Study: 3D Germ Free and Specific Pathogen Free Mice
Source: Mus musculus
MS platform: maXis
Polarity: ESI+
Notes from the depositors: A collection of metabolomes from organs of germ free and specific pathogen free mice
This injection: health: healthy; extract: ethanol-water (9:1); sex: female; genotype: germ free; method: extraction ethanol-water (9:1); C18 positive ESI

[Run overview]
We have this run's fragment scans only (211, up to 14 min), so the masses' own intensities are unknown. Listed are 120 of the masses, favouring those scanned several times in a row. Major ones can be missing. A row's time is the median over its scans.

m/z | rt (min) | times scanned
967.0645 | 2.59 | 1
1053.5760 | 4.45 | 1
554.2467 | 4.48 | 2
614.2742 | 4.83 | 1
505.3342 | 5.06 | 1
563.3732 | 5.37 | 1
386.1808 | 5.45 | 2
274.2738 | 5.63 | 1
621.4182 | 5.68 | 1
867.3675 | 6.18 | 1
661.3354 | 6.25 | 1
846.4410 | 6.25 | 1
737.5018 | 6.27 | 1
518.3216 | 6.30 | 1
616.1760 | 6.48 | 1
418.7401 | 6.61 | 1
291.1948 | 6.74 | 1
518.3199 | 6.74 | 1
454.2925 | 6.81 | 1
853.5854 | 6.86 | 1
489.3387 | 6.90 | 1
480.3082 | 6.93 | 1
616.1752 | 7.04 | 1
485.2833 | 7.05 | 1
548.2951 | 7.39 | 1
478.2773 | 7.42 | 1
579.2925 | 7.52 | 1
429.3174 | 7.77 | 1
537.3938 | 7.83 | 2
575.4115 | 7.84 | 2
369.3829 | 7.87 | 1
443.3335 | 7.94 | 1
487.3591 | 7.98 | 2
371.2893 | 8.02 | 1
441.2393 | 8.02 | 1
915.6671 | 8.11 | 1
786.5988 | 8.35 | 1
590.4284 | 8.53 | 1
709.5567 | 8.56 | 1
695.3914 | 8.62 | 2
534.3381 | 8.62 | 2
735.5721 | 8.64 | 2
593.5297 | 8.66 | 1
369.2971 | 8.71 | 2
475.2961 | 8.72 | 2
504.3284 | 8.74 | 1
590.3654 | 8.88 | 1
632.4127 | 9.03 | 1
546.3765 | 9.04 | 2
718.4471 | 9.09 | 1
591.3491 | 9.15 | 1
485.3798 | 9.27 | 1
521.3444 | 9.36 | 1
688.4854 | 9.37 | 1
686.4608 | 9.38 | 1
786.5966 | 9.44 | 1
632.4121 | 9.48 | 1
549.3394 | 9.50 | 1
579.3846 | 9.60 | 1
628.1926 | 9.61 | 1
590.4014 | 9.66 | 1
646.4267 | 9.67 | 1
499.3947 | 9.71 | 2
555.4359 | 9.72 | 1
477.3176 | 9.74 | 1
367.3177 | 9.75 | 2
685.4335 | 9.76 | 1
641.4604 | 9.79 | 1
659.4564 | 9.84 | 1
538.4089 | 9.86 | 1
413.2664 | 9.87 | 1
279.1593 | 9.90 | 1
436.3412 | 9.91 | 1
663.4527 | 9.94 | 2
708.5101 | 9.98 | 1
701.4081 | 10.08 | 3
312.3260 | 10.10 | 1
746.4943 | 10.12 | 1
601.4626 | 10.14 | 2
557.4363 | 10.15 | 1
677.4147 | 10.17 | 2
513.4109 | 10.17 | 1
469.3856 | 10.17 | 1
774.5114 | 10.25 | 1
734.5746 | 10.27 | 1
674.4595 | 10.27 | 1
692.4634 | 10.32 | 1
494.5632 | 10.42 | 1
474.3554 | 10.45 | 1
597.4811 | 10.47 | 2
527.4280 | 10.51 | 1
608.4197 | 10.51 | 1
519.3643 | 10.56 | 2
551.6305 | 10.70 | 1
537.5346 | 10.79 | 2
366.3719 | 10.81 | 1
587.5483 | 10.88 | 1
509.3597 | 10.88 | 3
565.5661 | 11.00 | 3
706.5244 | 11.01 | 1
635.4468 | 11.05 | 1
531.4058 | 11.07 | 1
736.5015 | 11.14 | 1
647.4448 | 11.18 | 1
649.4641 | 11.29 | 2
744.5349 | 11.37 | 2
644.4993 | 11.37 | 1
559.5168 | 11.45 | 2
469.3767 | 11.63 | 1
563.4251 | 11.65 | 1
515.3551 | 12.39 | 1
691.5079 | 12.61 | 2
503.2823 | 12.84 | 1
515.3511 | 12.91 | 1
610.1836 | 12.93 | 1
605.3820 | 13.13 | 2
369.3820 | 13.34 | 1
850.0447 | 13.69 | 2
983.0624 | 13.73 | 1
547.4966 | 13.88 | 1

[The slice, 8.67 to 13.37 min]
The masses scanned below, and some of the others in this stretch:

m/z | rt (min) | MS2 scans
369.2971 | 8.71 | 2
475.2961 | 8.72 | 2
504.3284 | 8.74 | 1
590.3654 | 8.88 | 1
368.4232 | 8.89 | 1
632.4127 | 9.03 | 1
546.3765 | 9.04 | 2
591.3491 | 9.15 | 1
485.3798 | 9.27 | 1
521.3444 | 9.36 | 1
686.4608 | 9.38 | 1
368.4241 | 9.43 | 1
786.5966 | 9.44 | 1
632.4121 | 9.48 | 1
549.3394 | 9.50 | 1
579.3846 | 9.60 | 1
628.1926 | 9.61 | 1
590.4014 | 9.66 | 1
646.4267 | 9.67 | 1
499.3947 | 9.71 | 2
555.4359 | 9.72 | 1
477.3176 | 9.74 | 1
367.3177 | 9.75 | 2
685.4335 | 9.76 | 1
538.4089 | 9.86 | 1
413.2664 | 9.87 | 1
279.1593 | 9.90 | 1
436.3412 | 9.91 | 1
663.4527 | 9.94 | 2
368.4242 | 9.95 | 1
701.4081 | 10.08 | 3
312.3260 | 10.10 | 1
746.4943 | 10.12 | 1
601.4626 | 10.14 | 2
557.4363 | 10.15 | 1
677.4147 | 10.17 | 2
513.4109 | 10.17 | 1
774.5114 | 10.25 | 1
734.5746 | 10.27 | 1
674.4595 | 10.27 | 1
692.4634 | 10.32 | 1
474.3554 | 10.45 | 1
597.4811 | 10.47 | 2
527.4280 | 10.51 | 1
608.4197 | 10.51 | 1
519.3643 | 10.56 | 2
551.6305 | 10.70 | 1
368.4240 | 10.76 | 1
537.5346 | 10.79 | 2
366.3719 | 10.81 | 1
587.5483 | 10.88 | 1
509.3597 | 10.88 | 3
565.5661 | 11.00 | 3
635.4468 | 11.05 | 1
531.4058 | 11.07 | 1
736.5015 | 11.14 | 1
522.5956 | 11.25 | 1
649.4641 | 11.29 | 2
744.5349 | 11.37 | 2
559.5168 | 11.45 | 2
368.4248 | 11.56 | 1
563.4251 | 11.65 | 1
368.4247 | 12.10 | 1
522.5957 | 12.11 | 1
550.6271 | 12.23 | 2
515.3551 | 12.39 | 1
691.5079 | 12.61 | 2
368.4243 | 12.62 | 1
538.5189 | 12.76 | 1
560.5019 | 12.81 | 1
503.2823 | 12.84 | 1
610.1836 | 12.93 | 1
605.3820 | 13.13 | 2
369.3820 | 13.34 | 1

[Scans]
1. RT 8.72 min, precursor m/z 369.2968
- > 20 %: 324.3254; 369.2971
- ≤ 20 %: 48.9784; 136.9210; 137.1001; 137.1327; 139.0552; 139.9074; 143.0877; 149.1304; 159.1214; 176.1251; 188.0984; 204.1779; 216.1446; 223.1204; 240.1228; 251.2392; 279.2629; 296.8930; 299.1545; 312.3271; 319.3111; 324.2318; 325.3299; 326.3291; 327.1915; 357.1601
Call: Fragments with one fitting formula: 139.0552 C11H7+, 137.1327 C10H17+.

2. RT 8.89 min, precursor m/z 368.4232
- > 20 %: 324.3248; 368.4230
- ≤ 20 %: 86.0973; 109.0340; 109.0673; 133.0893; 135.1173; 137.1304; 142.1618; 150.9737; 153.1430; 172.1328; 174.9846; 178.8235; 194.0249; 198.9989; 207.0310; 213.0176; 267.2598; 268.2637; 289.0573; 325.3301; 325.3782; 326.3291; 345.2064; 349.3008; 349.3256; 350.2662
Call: Fragments with one fitting formula: 135.1173 C10H15+, 86.0973 C5H12N+. Commonly read as 86.0973 (leucine or isoleucine immonium), though other structures fit.

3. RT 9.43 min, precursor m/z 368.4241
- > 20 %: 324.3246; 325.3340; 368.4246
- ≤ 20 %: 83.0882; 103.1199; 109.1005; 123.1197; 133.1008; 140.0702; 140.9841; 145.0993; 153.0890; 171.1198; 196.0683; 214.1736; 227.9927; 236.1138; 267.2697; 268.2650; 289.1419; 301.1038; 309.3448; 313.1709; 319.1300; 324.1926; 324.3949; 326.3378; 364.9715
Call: Best ion formula, uncertain: C25H54N+. Much of the strong signal is not assigned to this ion.

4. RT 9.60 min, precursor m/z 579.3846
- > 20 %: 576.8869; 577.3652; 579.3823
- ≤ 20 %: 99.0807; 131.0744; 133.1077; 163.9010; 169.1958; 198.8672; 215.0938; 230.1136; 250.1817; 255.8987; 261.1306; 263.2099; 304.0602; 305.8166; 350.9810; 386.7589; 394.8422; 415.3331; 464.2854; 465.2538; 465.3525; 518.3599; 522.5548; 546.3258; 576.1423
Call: Fragments with one fitting formula: 169.1958 C12H25+, 99.0807 C6H11O+.

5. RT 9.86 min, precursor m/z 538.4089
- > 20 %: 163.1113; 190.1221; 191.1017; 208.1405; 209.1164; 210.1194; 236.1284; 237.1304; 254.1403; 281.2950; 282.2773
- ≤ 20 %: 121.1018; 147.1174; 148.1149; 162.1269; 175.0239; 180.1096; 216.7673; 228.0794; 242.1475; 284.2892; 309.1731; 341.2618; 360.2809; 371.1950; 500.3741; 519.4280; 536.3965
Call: Best ion formula, uncertain: C31H56NO6+.

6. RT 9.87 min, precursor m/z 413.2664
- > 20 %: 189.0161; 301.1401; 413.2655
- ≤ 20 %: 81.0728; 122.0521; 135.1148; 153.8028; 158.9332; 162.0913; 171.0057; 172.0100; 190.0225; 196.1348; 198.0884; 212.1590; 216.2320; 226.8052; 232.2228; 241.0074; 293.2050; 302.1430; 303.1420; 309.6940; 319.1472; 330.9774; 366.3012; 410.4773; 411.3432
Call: [M+Na]+ of C24H38O4; a weak lead is Diisooctyl phthalate, CC(C)CCCCCOC(=O)c1ccccc1C(=O)OCCCCCC(C)C or something close to it. Confidence 0.55. Class: Benzene and substituted derivatives.
Peak assignments: 189.0161 C8H6NaO4+ | 301.1401 C16H22NaO4+ | 413.2655 C24H38NaO4+ (precursor)

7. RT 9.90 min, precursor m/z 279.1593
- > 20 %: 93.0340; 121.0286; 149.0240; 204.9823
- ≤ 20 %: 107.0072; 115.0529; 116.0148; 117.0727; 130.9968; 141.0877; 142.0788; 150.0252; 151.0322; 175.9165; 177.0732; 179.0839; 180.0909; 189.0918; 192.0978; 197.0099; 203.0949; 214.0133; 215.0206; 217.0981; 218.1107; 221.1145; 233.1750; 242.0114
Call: C16H23O4+; most likely C16H22O4 as [M+H]+. No structure assigned. Much of the strong signal is not assigned to this ion.

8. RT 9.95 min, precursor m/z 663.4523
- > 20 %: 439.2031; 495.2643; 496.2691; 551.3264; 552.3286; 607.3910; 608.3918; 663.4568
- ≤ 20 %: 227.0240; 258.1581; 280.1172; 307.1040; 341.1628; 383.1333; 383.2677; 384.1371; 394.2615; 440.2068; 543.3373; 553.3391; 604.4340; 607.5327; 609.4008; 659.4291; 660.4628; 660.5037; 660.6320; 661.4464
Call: [M+H]+ of C42H63O4P, probably Tris(2,4-di-tert-butylphenyl)phosphate, CC(C)(C)c1ccc(OP(=O)(Oc2ccc(C(C)(C)C)cc2C(C)(C)C)Oc2ccc(C(C)(C)C)cc2C(C)(C)C)c(C(C)(C)C)c1. Confidence 0.81.
Possible structures for C42H63O4P [M+H]+ (probability): Tris(2,4-di-tert-butylphenyl)phosphate, CC(C)(C)c1ccc(OP(=O)(Oc2ccc(C(C)(C)C)cc2C(C)(C)C)Oc2ccc(C(C)(C)C)cc2C(C)(C)C)c(C(C)(C)C)c1, p=0.81 | other, p=0.19
Peak assignments: 439.2031 C26H32O4P+ | 495.2643 C30H40O4P+ | 551.3264 C34H48O4P+ | 607.3910 C38H56O4P+ | 663.4568 C42H64O4P+ (precursor)

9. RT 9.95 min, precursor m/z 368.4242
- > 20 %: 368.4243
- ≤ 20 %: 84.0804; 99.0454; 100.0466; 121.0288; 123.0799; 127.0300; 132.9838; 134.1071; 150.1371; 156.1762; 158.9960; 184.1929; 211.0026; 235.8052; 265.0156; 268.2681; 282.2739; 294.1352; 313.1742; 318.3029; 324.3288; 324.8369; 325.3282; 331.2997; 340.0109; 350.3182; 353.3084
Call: Best ion formula, uncertain: C25H54N+.

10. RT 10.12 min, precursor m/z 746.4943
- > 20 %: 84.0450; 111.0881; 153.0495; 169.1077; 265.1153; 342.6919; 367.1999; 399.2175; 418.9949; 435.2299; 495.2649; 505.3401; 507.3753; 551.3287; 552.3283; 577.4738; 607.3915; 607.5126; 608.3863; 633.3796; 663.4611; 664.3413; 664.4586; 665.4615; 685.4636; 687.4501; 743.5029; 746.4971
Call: Fragments with one fitting formula: 169.1077 C7H13N4O+, 84.0450 C4H6NO+. Commonly read as 84.0450 (glutamate or glutamine fragment), though other structures fit.

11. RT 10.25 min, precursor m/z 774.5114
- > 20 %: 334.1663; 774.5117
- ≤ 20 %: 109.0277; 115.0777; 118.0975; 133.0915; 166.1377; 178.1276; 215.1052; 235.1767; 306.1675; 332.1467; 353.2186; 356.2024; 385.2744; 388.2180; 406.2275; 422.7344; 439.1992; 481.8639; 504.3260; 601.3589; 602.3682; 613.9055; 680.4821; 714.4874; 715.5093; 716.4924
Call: Fragments with one fitting formula: 118.0975 C4H12N3O+.

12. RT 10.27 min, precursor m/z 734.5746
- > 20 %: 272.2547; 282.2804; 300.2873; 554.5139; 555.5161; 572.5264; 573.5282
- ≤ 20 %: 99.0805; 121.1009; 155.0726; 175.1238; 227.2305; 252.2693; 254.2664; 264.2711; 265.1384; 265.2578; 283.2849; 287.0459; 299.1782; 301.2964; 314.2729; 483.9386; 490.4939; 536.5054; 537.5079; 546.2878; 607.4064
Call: C40H80NO10+; most likely C40H79NO10 as [M+H]+. No structure assigned. Confidence 0.98. Class: Sphingolipids.
Peak assignments: 99.0805 C6H11O+ | 121.1009 C9H13+ | 252.2693 C17H34N+ | 282.2804 C18H36NO+ | 299.1782 C23H23+ | 536.5054 C34H66NO3+ | 554.5139 C34H68NO4+ | 572.5264 C34H70NO5+

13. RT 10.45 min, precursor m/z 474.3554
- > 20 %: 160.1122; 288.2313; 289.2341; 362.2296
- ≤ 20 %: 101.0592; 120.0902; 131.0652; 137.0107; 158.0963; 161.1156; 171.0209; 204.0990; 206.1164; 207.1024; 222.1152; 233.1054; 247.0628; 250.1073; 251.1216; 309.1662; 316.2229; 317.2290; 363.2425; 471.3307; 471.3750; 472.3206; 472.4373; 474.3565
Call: Best ion formula, uncertain: C29H48NO4+. A better scan would help confirm this.

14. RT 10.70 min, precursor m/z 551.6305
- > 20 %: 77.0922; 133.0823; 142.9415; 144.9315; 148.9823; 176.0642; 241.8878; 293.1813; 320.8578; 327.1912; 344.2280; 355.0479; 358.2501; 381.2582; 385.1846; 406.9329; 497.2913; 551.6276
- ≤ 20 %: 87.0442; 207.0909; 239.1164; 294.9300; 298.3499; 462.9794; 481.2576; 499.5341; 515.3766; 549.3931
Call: Fragments with one fitting formula: 87.0442 C4H7O2+.

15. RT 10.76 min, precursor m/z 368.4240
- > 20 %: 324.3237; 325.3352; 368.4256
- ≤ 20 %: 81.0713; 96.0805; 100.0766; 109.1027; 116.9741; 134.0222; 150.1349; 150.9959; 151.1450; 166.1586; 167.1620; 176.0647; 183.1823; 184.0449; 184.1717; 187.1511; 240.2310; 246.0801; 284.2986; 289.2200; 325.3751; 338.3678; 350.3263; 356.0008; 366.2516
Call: Best ion formula, uncertain: C25H54N+. Much of the strong signal is not assigned to this ion.

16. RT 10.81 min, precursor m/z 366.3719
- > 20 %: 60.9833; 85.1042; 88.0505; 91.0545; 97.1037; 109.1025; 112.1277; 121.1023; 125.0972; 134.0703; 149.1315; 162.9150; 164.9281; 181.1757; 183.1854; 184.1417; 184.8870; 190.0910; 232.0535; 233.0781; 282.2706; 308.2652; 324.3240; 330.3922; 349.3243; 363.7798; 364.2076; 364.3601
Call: Best ion formula, uncertain: C24H48NO+. A better scan would help confirm this. Much of the strong signal is not assigned to this ion.

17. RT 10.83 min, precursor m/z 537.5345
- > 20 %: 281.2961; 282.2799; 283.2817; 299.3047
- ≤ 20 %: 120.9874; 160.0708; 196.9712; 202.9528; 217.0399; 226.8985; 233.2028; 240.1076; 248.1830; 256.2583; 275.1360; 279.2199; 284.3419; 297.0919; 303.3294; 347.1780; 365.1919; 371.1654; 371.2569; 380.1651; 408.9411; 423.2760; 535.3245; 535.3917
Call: C34H69N2O2+; most likely C34H68N2O2 as [M+H]+. No structure assigned. Confidence 0.81. Class: Fatty Acyls.
Possible structures for C34H68N2O2 [M+H]+ (probability): N-[2-(hexadecanoylamino)ethyl]hexadecanamide, CCCCCCCCCCCCCCCC(=O)NCCNC(=O)CCCCCCCCCCCCCCC, p=0.32 | 2-hexyl-N-[2-(2-hexyldecanoylamino)ethyl]decanamide, CCCCCCCCC(CCCCCC)C(=O)NCCNC(=O)C(CCCCCC)CCCCCCCC, p=0.06 | other, p=0.62
Peak assignments: 281.2961 C18H37N2+ | 282.2799 C18H36NO+ | 299.3047 C18H39N2O+

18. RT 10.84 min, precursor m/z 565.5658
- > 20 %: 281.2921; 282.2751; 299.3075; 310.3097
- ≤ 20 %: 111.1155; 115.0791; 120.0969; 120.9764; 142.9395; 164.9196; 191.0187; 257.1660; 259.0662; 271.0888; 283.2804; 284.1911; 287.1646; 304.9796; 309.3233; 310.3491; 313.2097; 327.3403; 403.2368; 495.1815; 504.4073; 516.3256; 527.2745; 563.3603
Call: Best ion formula, uncertain: C36H73N2O2+. Much of the strong signal is not assigned to this ion.

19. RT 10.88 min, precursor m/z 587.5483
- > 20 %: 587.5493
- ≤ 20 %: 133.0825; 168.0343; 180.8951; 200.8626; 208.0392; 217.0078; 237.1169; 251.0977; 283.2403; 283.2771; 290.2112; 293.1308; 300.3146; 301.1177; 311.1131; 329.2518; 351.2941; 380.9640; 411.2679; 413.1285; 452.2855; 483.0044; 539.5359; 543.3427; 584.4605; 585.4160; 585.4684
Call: Best ion formula, uncertain: C36H72N2NaO2+. This ion alone may not settle the call.

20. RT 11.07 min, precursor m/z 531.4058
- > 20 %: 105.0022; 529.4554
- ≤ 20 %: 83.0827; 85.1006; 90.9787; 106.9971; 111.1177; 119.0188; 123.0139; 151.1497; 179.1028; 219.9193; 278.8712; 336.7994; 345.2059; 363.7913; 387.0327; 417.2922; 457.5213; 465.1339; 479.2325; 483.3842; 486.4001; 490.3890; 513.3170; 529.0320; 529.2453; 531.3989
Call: Best ion formula, uncertain: C30H59O5S+. Much of the strong signal is not assigned to this ion.

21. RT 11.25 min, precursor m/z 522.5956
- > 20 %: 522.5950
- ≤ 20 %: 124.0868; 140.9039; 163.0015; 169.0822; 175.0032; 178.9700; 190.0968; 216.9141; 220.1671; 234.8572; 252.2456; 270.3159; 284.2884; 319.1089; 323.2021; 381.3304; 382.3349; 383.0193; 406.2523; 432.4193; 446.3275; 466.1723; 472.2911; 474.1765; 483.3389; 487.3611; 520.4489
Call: Best ion formula, uncertain: C36H76N+.

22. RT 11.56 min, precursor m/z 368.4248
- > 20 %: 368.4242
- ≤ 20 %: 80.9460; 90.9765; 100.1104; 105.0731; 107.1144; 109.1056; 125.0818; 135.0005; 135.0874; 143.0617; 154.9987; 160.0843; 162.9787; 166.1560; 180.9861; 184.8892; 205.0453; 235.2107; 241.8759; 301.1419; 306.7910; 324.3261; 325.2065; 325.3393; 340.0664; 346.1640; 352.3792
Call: Best ion formula, uncertain: C25H54N+.

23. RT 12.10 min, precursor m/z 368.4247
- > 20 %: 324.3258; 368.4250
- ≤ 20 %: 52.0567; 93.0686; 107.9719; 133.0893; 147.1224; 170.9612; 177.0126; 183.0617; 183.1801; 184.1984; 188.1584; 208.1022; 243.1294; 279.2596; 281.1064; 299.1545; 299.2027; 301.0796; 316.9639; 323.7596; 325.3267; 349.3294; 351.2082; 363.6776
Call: Best ion formula, uncertain: C25H54N+.

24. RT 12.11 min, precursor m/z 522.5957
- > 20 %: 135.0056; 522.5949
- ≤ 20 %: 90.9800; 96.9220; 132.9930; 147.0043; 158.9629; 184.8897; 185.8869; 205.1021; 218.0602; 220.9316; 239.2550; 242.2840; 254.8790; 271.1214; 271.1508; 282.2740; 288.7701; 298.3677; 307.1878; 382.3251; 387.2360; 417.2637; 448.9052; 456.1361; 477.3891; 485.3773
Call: Best ion formula, uncertain: C36H76N+. Much of the strong signal is not assigned to this ion.

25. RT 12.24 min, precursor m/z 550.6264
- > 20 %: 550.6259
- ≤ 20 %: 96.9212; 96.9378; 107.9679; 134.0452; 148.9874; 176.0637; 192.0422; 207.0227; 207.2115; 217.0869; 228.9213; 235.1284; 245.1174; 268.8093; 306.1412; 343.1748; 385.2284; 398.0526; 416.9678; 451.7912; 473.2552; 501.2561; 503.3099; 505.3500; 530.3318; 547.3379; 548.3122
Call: Best ion formula, uncertain: C38H80N+. A better scan would help confirm this.

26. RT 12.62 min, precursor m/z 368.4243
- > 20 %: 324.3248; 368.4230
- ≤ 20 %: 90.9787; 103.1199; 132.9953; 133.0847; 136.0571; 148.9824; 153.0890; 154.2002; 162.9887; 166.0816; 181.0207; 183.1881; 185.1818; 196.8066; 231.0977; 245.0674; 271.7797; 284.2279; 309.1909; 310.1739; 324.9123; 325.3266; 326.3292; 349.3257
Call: Best ion formula, uncertain: C25H54N+.

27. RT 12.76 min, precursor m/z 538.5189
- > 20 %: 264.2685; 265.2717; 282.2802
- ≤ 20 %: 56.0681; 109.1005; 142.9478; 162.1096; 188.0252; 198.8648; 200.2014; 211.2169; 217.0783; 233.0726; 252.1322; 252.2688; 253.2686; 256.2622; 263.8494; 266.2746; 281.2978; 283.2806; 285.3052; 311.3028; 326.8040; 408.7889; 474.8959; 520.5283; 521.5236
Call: [M+H]+ of Cer 18:1;O2/16:0, C34H67NO3 (rule-based lipid annotation).
Peak assignments: 109.1005 C8H13+ | 200.2014 C12H26NO+ | 252.2688 C17H34N+ | 256.2622 C16H34NO+ | 264.2685 C18H34N+ | 282.2802 C18H36NO+

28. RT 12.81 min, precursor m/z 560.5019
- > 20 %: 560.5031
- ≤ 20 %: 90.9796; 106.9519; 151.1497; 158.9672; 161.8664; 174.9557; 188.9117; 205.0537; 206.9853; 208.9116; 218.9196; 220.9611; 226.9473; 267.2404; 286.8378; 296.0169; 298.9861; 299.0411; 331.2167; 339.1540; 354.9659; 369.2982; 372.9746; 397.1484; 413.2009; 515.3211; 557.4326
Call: Appears at about the same time as scan 27, and the two masses fit one molecule, C34H67NO3, as [M+H]+ there and [M+Na]+ here. So this ion is probably C34H67NNaO3+.

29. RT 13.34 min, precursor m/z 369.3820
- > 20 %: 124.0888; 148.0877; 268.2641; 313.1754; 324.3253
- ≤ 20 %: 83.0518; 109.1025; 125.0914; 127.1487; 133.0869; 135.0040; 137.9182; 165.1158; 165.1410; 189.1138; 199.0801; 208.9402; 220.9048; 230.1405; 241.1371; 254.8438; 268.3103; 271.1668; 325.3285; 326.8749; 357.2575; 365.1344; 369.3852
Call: Best ion formula, uncertain: C23H49N2O+. A better scan would help confirm this. Confidence 0.82.
Possible structures for C23H48N2O [M+H]+ (probability): Stearamidopropyl dimethylamine, CCCCCCCCCCCCCCCCCC(=O)NCCCN(C)C, p=0.23 | N-[3-(dimethylamino)propyl]-16-methylheptadecanamide, CC(C)CCCCCCCCCCCCCCC(=O)NCCCN(C)C, p=0.08 | other, p=0.69
Peak assignments: 127.1487 C9H19+ | 268.2641 C17H34NO+ | 324.3253 C21H42NO+ | 369.3852 C23H49N2O+ (precursor)

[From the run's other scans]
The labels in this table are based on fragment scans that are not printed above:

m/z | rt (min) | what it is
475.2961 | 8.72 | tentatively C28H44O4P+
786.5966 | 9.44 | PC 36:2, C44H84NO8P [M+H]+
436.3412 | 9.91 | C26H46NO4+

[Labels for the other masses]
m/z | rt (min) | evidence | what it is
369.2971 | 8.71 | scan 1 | unlabelled
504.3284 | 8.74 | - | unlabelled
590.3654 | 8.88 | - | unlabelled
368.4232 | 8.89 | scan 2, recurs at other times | unlabelled (perhaps background, or a peak's tail)
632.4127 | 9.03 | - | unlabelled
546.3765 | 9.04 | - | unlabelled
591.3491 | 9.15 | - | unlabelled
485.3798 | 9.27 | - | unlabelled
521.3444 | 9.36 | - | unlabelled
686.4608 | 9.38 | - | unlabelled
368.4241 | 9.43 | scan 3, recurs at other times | tentatively C25H54N+ (the spectrum may be mixed) (perhaps background, or a peak's tail)
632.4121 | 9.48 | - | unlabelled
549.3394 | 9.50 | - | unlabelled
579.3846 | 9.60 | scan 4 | unlabelled
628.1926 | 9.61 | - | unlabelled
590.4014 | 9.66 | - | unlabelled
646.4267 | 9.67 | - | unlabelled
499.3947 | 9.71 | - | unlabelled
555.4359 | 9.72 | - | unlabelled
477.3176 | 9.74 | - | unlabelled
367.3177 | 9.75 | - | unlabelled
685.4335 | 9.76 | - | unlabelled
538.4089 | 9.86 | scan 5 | tentatively C31H56NO6+
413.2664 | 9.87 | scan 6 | tentatively Diisooctyl phthalate or an isomer, C24H38O4 [M+Na]+, usually a lab contaminant
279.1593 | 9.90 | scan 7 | probably C16H22O4 [M+H]+ (the spectrum may be mixed)
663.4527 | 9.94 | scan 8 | likely Tris(2,4-di-tert-butylphenyl)phosphate, C42H63O4P [M+H]+, usually a lab contaminant
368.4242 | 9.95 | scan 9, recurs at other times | tentatively C25H54N+ (perhaps background, or a peak's tail)
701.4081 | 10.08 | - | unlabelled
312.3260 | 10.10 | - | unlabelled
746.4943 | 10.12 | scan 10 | unlabelled
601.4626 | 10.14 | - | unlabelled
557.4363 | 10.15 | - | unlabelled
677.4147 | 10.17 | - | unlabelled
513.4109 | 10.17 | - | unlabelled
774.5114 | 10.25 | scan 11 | unlabelled
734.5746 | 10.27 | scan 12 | probably C40H79NO10 [M+H]+
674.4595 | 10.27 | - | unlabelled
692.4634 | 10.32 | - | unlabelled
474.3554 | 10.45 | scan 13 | tentatively C29H48NO4+
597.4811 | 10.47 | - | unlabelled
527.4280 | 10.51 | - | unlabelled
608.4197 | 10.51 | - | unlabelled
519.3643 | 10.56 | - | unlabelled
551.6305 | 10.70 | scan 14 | unlabelled
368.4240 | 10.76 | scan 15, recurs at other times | tentatively C25H54N+ (the spectrum may be mixed) (perhaps background, or a peak's tail)
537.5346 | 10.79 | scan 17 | probably C34H68N2O2 [M+H]+
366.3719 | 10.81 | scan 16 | tentatively C24H48NO+ (the spectrum may be mixed)
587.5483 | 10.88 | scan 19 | tentatively C36H72N2NaO2+
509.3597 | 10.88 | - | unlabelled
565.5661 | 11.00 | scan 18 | tentatively C36H73N2O2+ (the spectrum may be mixed)
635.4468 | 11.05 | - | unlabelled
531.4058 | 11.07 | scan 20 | tentatively C30H59O5S+ (the spectrum may be mixed)
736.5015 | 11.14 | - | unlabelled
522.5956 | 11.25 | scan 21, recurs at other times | tentatively C36H76N+ (perhaps background, or a peak's tail)
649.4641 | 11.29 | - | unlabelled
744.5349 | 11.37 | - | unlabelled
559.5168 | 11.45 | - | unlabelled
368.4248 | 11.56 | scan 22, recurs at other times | tentatively C25H54N+ (perhaps background, or a peak's tail)
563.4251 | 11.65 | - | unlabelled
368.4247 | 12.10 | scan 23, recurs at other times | tentatively C25H54N+ (perhaps background, or a peak's tail)
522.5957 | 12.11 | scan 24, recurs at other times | tentatively C36H76N+ (the spectrum may be mixed) (perhaps background, or a peak's tail)
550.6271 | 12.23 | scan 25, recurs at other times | tentatively C38H80N+ (perhaps background, or a peak's tail)
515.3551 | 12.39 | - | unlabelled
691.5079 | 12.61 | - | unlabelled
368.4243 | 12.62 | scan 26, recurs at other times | tentatively C25H54N+ (perhaps background, or a peak's tail)
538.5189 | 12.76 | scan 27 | Cer 18:1;O2/16:0, C34H67NO3 [M+H]+
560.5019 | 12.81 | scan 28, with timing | probably [M+Na]+ of the molecule that gives 538.5189 (Cer 18:1;O2/16:0)
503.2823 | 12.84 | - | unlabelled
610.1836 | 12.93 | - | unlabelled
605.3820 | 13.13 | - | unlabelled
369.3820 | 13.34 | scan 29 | tentatively C23H49N2O+

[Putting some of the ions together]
- At 12.76 min, 2 masses probably come from one molecule, Cer 18:1;O2/16:0 (C34H67NO3): 538.5189 [M+H]+ and 560.5019 [M+Na]+.